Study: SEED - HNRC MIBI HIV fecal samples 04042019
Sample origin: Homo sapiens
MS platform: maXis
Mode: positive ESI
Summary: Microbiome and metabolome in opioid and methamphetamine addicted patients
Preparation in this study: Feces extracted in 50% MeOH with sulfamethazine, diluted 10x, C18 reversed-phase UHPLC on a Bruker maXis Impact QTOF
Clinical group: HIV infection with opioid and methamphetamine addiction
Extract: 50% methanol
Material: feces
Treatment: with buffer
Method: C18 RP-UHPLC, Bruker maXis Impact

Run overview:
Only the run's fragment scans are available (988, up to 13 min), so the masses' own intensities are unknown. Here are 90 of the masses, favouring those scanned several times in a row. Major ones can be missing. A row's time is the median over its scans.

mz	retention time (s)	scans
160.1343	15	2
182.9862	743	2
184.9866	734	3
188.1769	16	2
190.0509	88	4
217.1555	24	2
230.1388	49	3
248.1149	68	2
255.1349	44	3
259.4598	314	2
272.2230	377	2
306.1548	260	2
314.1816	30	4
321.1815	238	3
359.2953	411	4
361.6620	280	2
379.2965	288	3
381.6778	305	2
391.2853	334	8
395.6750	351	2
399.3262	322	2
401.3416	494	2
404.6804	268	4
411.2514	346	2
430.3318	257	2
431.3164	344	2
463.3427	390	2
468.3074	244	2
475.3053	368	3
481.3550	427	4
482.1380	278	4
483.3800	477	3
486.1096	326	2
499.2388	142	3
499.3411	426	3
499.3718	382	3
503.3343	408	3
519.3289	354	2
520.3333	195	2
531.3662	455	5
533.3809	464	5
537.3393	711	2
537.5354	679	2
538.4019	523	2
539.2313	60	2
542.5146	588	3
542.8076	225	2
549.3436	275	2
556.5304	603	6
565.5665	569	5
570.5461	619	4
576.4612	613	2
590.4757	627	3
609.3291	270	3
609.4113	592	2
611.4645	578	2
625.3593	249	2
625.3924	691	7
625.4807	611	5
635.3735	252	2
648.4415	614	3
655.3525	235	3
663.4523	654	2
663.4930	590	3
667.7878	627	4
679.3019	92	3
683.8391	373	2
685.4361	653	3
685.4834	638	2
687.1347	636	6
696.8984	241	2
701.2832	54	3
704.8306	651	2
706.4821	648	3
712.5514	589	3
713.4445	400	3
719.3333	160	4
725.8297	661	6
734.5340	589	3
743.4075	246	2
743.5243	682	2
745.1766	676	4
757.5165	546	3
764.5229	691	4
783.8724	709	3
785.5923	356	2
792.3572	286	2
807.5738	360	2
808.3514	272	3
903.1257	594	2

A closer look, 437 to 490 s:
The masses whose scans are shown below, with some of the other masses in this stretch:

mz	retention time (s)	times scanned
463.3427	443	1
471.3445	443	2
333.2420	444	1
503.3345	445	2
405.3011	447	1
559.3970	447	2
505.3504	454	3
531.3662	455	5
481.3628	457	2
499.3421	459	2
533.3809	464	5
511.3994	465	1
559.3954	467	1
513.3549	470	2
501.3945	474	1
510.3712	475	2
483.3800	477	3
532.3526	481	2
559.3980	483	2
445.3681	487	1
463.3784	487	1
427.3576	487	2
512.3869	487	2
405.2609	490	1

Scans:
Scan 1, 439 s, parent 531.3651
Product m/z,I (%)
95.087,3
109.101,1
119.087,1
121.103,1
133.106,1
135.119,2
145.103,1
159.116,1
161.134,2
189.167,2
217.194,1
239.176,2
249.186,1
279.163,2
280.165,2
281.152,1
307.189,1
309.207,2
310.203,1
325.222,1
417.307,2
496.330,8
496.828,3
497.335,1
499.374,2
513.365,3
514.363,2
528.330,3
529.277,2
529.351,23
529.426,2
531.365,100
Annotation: The ion is C30H52NaO6+. This scan alone may not settle the call.

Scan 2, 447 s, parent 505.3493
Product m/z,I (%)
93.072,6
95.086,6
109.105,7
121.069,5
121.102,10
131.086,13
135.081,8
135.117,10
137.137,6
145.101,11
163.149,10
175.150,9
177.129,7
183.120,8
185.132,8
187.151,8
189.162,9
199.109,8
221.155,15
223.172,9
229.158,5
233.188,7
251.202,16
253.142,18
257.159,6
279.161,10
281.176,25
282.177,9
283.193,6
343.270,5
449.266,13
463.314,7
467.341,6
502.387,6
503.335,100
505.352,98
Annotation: Ion formula probably C28H50NaO6+. This scan alone may not settle the call.

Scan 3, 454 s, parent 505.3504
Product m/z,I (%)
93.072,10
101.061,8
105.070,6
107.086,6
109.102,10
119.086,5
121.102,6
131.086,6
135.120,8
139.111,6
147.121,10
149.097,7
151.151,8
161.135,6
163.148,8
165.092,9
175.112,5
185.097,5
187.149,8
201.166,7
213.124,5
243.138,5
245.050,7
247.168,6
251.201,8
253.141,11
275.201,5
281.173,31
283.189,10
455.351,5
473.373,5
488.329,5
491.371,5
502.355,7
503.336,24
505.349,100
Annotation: Ion formula probably C28H50NaO6+. This scan alone may not settle the call. (p = 0.72).
Peaks:
505.349 = precursor
283.189 = C14H28NaO4+
281.173 = C14H26NaO4+
253.141 = C12H22NaO4+
247.168 = C14H24NaO2+
213.124 = C13H18NaO+
201.166 = C15H21+
187.149 = C14H19+
165.092 = C10H13O2+
161.135 = C12H17+
151.151 = C11H19+
149.097 = C10H13O+
139.111 = C7H16NaO+
131.086 = C10H11+
121.102 = C9H13+
119.086 = C9H11+
109.102 = C8H13+
107.086 = C8H11+
101.061 = C5H9O2+

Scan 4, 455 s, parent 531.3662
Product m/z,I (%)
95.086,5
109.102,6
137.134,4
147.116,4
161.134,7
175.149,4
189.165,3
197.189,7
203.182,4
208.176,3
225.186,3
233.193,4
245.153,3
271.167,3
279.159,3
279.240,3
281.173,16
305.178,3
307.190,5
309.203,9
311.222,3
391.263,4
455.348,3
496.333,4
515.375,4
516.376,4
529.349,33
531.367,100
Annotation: Ion formula probably C30H52NaO6+. (p = 0.53).
Peaks:
531.367 = precursor
309.203 = C16H30NaO4+
305.178 = C18H25O4+
281.173 = C14H26NaO4+
271.167 = C16H24NaO2+
245.153 = C14H22NaO2+
233.193 = C16H25O+
203.182 = C15H23+
189.165 = C14H21+
175.149 = C13H19+
161.134 = C12H17+
137.134 = C10H17+
109.102 = C8H13+
95.086 = C7H11+

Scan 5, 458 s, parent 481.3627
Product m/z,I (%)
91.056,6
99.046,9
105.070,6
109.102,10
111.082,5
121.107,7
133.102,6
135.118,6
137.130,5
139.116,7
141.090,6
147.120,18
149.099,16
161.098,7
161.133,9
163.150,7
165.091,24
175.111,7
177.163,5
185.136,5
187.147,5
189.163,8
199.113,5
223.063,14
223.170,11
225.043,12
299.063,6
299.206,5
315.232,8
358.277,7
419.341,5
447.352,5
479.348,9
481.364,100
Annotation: Small ions: 163.150 C12H19+, 135.118 C10H15+, 99.046 C5H7O2+, 91.056 C7H7+. Often a marker: 91.056 (benzyl or tropylium); isomers are possible. No formula scored well. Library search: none.

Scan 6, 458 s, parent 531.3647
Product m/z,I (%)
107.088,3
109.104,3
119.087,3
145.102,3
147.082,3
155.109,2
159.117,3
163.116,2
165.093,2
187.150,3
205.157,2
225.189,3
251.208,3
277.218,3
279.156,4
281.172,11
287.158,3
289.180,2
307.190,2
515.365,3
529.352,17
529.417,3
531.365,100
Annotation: Ion formula probably C30H52NaO6+. This scan alone may not settle the call. (p = 0.69).
Possible structures for C30H52O6 [M+Na]+ (probability):
CC(=O)OC(C)(C)C(C)CCC(C)C1CCC2C3CC(O)C4(O)CC(O)CC(O)C4(C)C3CCC12C: 0.14
other: 0.86
Peaks:
531.365 = precursor
281.172 = C14H26NaO4+
279.156 = C14H24NaO4+
205.157 = C12H22NaO+
187.150 = C14H19+
165.093 = C10H13O2+
155.109 = C9H15O2+
147.082 = C10H11O+
145.102 = C11H13+
119.087 = C9H11+
107.088 = C8H11+

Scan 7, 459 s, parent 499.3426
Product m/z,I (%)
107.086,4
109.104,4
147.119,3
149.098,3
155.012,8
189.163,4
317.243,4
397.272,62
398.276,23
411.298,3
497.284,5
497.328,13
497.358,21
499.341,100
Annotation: Likely formula C29H48O5 ([M+Na]+, ion C29H48NaO5+). (p = 0.92). Class: Steroids and steroid derivatives. This scan alone may not settle the call.
Peaks:
499.341 = precursor
397.272 = C24H38NaO3+
149.098 = C10H13O+
147.119 = C11H15+
109.104 = C8H13+
107.086 = C8H11+

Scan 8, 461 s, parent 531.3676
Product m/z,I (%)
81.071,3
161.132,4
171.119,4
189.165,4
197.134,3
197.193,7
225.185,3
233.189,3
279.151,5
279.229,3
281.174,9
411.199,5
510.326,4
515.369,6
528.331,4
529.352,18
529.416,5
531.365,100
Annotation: Ion formula probably C30H52NaO6+. This scan alone may not settle the call.

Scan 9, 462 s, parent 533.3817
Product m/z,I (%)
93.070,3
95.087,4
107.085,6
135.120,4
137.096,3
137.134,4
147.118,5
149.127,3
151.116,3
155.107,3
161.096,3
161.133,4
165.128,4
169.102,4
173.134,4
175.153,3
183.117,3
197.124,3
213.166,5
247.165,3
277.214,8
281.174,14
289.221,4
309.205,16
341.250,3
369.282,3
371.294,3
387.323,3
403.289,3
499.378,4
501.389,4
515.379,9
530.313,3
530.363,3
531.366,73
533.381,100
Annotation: Ion formula probably C30H54NaO6+. This scan alone may not settle the call.

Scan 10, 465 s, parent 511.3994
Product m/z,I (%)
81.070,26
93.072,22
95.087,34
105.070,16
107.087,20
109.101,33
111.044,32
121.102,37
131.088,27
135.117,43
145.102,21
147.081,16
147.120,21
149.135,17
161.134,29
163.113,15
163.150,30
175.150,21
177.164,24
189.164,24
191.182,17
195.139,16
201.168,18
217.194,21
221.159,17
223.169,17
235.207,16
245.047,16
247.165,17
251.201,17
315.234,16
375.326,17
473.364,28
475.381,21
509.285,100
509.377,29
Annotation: Losses from the precursor: 2 H2O to 475.381. Small ions: 163.150 C12H19+, 149.135 C11H17+, 107.087 C8H11+, 95.087 C7H11+. No formula scored well. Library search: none.

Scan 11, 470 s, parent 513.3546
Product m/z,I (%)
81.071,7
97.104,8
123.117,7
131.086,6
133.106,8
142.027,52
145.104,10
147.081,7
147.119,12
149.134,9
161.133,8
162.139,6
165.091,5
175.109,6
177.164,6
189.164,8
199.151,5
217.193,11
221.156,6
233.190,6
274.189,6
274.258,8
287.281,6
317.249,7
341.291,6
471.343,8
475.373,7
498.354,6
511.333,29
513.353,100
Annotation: Losses from the precursor: C2H2O to 471.343. Small ions: 149.134 C11H17+, 81.071 C6H9+. No formula scored well. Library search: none.

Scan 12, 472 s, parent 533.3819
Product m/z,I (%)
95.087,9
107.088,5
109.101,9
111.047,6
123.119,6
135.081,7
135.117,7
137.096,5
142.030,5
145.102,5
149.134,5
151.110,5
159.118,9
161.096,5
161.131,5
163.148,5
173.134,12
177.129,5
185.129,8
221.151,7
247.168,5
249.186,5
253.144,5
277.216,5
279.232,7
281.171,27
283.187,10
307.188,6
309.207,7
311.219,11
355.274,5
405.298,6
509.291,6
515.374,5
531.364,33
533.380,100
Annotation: Losses from the precursor: H2O to 515.374. Small ions: 173.134 C13H17+, 149.134 C11H17+, 107.088 C8H11+, 95.087 C7H11+. Candidate ion formulas, none certain: C27H53N2O8+ 0.46. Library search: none.

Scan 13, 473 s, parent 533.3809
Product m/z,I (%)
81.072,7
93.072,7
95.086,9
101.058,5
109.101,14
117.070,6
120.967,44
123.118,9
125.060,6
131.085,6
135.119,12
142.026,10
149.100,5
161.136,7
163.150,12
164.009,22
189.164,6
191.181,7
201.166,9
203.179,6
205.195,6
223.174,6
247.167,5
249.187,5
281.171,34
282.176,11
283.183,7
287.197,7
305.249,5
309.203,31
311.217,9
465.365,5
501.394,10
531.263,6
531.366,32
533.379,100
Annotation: Small ions: 163.150 C12H19+, 135.119 C10H15+, 123.118 C9H15+, 81.072 C6H9+. No formula scored well. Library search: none.

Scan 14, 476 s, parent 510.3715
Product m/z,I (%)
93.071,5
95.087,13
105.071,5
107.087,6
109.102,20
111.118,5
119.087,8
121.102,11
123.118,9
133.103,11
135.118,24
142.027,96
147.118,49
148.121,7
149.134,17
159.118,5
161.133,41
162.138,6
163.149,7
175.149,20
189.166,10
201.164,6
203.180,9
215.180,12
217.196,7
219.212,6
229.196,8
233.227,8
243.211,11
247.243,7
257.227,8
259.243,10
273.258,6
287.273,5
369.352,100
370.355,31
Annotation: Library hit: CC(C)CCCC(C)C1CCC2C3CC=C4CC(OP(=O)(O)OCCN)CCC4(C)C3CCC12C; C29H52NO4P; [M+H]+.
Peaks:
369.352 = C27H45+ (*C1CCC2(C)C(=CCC3C2CCC2(C)C(C(C)CCCC(C)C)CCC32)C1)
287.273 = C21H35+
273.258 = C20H33+
259.243 = C19H31+
257.227 = C19H29+
247.243 = C18H31+
243.211 = C18H27+
233.227 = C17H29+
229.196 = C17H25+
219.212 = C16H27+
217.196 = C16H25+
215.180 = C16H23+
203.180 = C15H23+
201.164 = C15H21+
189.166 = C14H21+
175.149 = C13H19+
163.149 = C12H19+
161.133 = C12H17+
159.118 = C12H15+
149.134 = C11H17+
147.118 = C11H15+
142.027 = C2H9NO4P+
135.118 = C10H15+
133.103 = C10H13+
123.118 = C9H15+
121.102 = C9H13+
119.087 = C9H11+
111.118 = C8H15+
109.102 = C8H13+
107.087 = C8H11+
105.071 = C8H9+
95.087 = C7H11+
93.071 = C7H9+

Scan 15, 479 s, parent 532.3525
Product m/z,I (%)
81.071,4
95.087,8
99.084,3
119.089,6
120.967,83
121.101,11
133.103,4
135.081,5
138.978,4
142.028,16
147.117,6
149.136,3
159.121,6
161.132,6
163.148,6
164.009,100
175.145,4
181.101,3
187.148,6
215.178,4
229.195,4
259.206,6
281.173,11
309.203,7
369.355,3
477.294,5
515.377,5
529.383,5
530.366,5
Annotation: Tentatively CC(C)CCCC(C)C1CCC2C3CC=C4CC(OP(=O)(O)OCCN)CCC4(C)C3CCC12C or a related isomer (C29H52NO4P, [M+Na]+). (p = 0.62).
Possible structures for C29H52NO4P [M+Na]+ (probability):
CC(C)CCCC(C)C1CCC2C3CC=C4CC(OP(=O)(O)OCCN)CCC4(C)C3CCC12C: 0.23
other: 0.77
Peaks:
164.009 = C2H8NNaO4P+
147.117 = C11H15+
135.081 = C9H11O+
133.103 = C10H13+
95.087 = C7H11+
81.071 = C6H9+

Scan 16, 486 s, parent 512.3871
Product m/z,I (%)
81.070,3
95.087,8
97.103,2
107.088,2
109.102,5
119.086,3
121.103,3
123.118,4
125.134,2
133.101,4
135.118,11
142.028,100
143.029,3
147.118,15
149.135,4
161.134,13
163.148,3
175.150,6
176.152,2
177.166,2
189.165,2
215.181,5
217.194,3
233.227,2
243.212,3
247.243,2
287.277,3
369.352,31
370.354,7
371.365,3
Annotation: Likely formula C29H54NO4P ([M+H]+, ion C29H55NO4P+). (p = 0.78).
Possible structures for C29H54NO4P [M+H]+ (probability):
CC(C)CCCC(C)C1CCC2C3CCC4CC(OP(=O)(O)OCCN)CCC4(C)C3CCC12C (in silico): 0.16
other: 0.84
Peaks:
369.352 = C27H45+
215.181 = C16H23+
175.150 = C13H19+
161.134 = C12H17+
149.135 = C11H17+
147.118 = C11H15+
142.028 = C2H9NO4P+
135.118 = C10H15+
109.102 = C8H13+
95.087 = C7H11+

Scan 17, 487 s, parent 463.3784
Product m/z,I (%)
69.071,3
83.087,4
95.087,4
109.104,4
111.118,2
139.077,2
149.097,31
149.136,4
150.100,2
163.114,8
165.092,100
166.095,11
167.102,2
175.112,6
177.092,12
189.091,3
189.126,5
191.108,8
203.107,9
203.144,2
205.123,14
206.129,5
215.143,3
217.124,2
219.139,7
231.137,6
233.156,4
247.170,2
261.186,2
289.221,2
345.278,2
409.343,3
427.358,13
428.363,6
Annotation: Likely formula C29H50O4 ([M+H]+, ion C29H51O4+). (p = 0.96). Class: Prenol lipids.
Possible structures for C29H50O4 [M+H]+ (probability):
Cc1c(C)c2c(c(C)c1O)CCC(C)(CCCC(C)CCCC(C)(O)CCCC(C)(C)O)O2: 0.22
Cc1c(C)c2c(c(C)c1O)CCC(C)(CCCC(C)CC(O)CC(C)CCCC(C)(C)O)O2: 0.05
CC1=C(C)C(=O)C(CCC(C)(O)CCCC(C)CCCC(C)CCCC(C)CO)=C(C)C1=O: 0.04
other: 0.69
Peaks:
427.358 = C29H47O2+ (2 H2O lost)
233.156 = C15H21O2+
219.139 = C14H19O2+
205.123 = C13H17O2+
203.107 = C13H15O2+
191.108 = C12H15O2+
177.092 = C11H13O2+
175.112 = C12H15O+
165.092 = C10H13O2+
163.114 = C11H15O+
149.097 = C10H13O+
83.087 = C6H11+

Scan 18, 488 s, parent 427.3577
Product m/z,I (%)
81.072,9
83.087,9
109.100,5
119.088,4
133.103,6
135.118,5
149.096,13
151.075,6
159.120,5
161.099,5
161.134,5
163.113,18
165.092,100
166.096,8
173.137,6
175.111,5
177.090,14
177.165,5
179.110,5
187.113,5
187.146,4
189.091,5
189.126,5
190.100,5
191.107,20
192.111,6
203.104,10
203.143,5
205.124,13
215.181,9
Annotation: Appears at about the same time as scan 17, and together they fit one molecule, C29H50O4, as [M+H]+ there and [M+H-2H2O]+ here. So this ion is probably C29H47O2+.
Possible structures for C29H46O2 [M+H]+ (probability):
CC(C)=CCCC(C)=CCCC(C)CCCC1(C)CCc2c(C)c(O)c(C)c(C)c2O1: 0.48
other: 0.52
Peaks:
215.181 = C16H23+
205.124 = C13H17O2+
203.143 = C14H19O+
191.107 = C12H15O2+
189.091 = C12H13O2+
187.113 = C13H15O+
177.165 = C13H21+
165.092 = C10H13O2+
163.113 = C11H15O+
161.134 = C12H17+
151.075 = C9H11O2+
149.096 = C10H13O+
135.118 = C10H15+
133.103 = C10H13+
119.088 = C9H11+
109.100 = C8H13+
83.087 = C6H11+

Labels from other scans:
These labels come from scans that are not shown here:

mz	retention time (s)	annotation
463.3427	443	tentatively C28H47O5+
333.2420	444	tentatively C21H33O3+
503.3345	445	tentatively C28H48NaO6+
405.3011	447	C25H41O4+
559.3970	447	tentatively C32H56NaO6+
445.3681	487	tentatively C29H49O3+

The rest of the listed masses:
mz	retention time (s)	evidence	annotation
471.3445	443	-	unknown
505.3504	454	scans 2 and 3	tentatively C28H50NaO6+
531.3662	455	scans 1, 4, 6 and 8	probably C30H52NaO6+
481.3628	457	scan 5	unknown
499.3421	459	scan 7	probably C29H48O5 [M+Na]+
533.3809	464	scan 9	tentatively C30H54NaO6+
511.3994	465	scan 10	unknown
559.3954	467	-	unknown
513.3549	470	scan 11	unknown
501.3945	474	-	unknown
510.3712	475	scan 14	putatively CC(C)CCCC(C)C1CCC2C3CC=C4CC(OP(=O)(O)OCCN)CCC4(C)C3CCC12C, C29H52NO4P [M+H]+
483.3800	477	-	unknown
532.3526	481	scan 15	tentatively CC(C)CCCC(C)C1CCC2C3CC=C4CC(OP(=O)(O)OCCN)CCC4(C)C3CCC12C or an isomer, C29H52NO4P [M+Na]+
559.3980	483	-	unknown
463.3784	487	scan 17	probably C29H50O4 [M+H]+
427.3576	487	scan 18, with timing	probably [M+H-2H2O]+ of the molecule that gives 463.3784 (C29H50O4)
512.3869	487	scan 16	probably C29H54NO4P [M+H]+
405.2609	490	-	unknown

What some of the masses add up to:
- At 487 s, 2 masses probably come from one molecule, C29H50O4: 463.3784 [M+H]+ and 427.3576 [M+H-2H2O]+.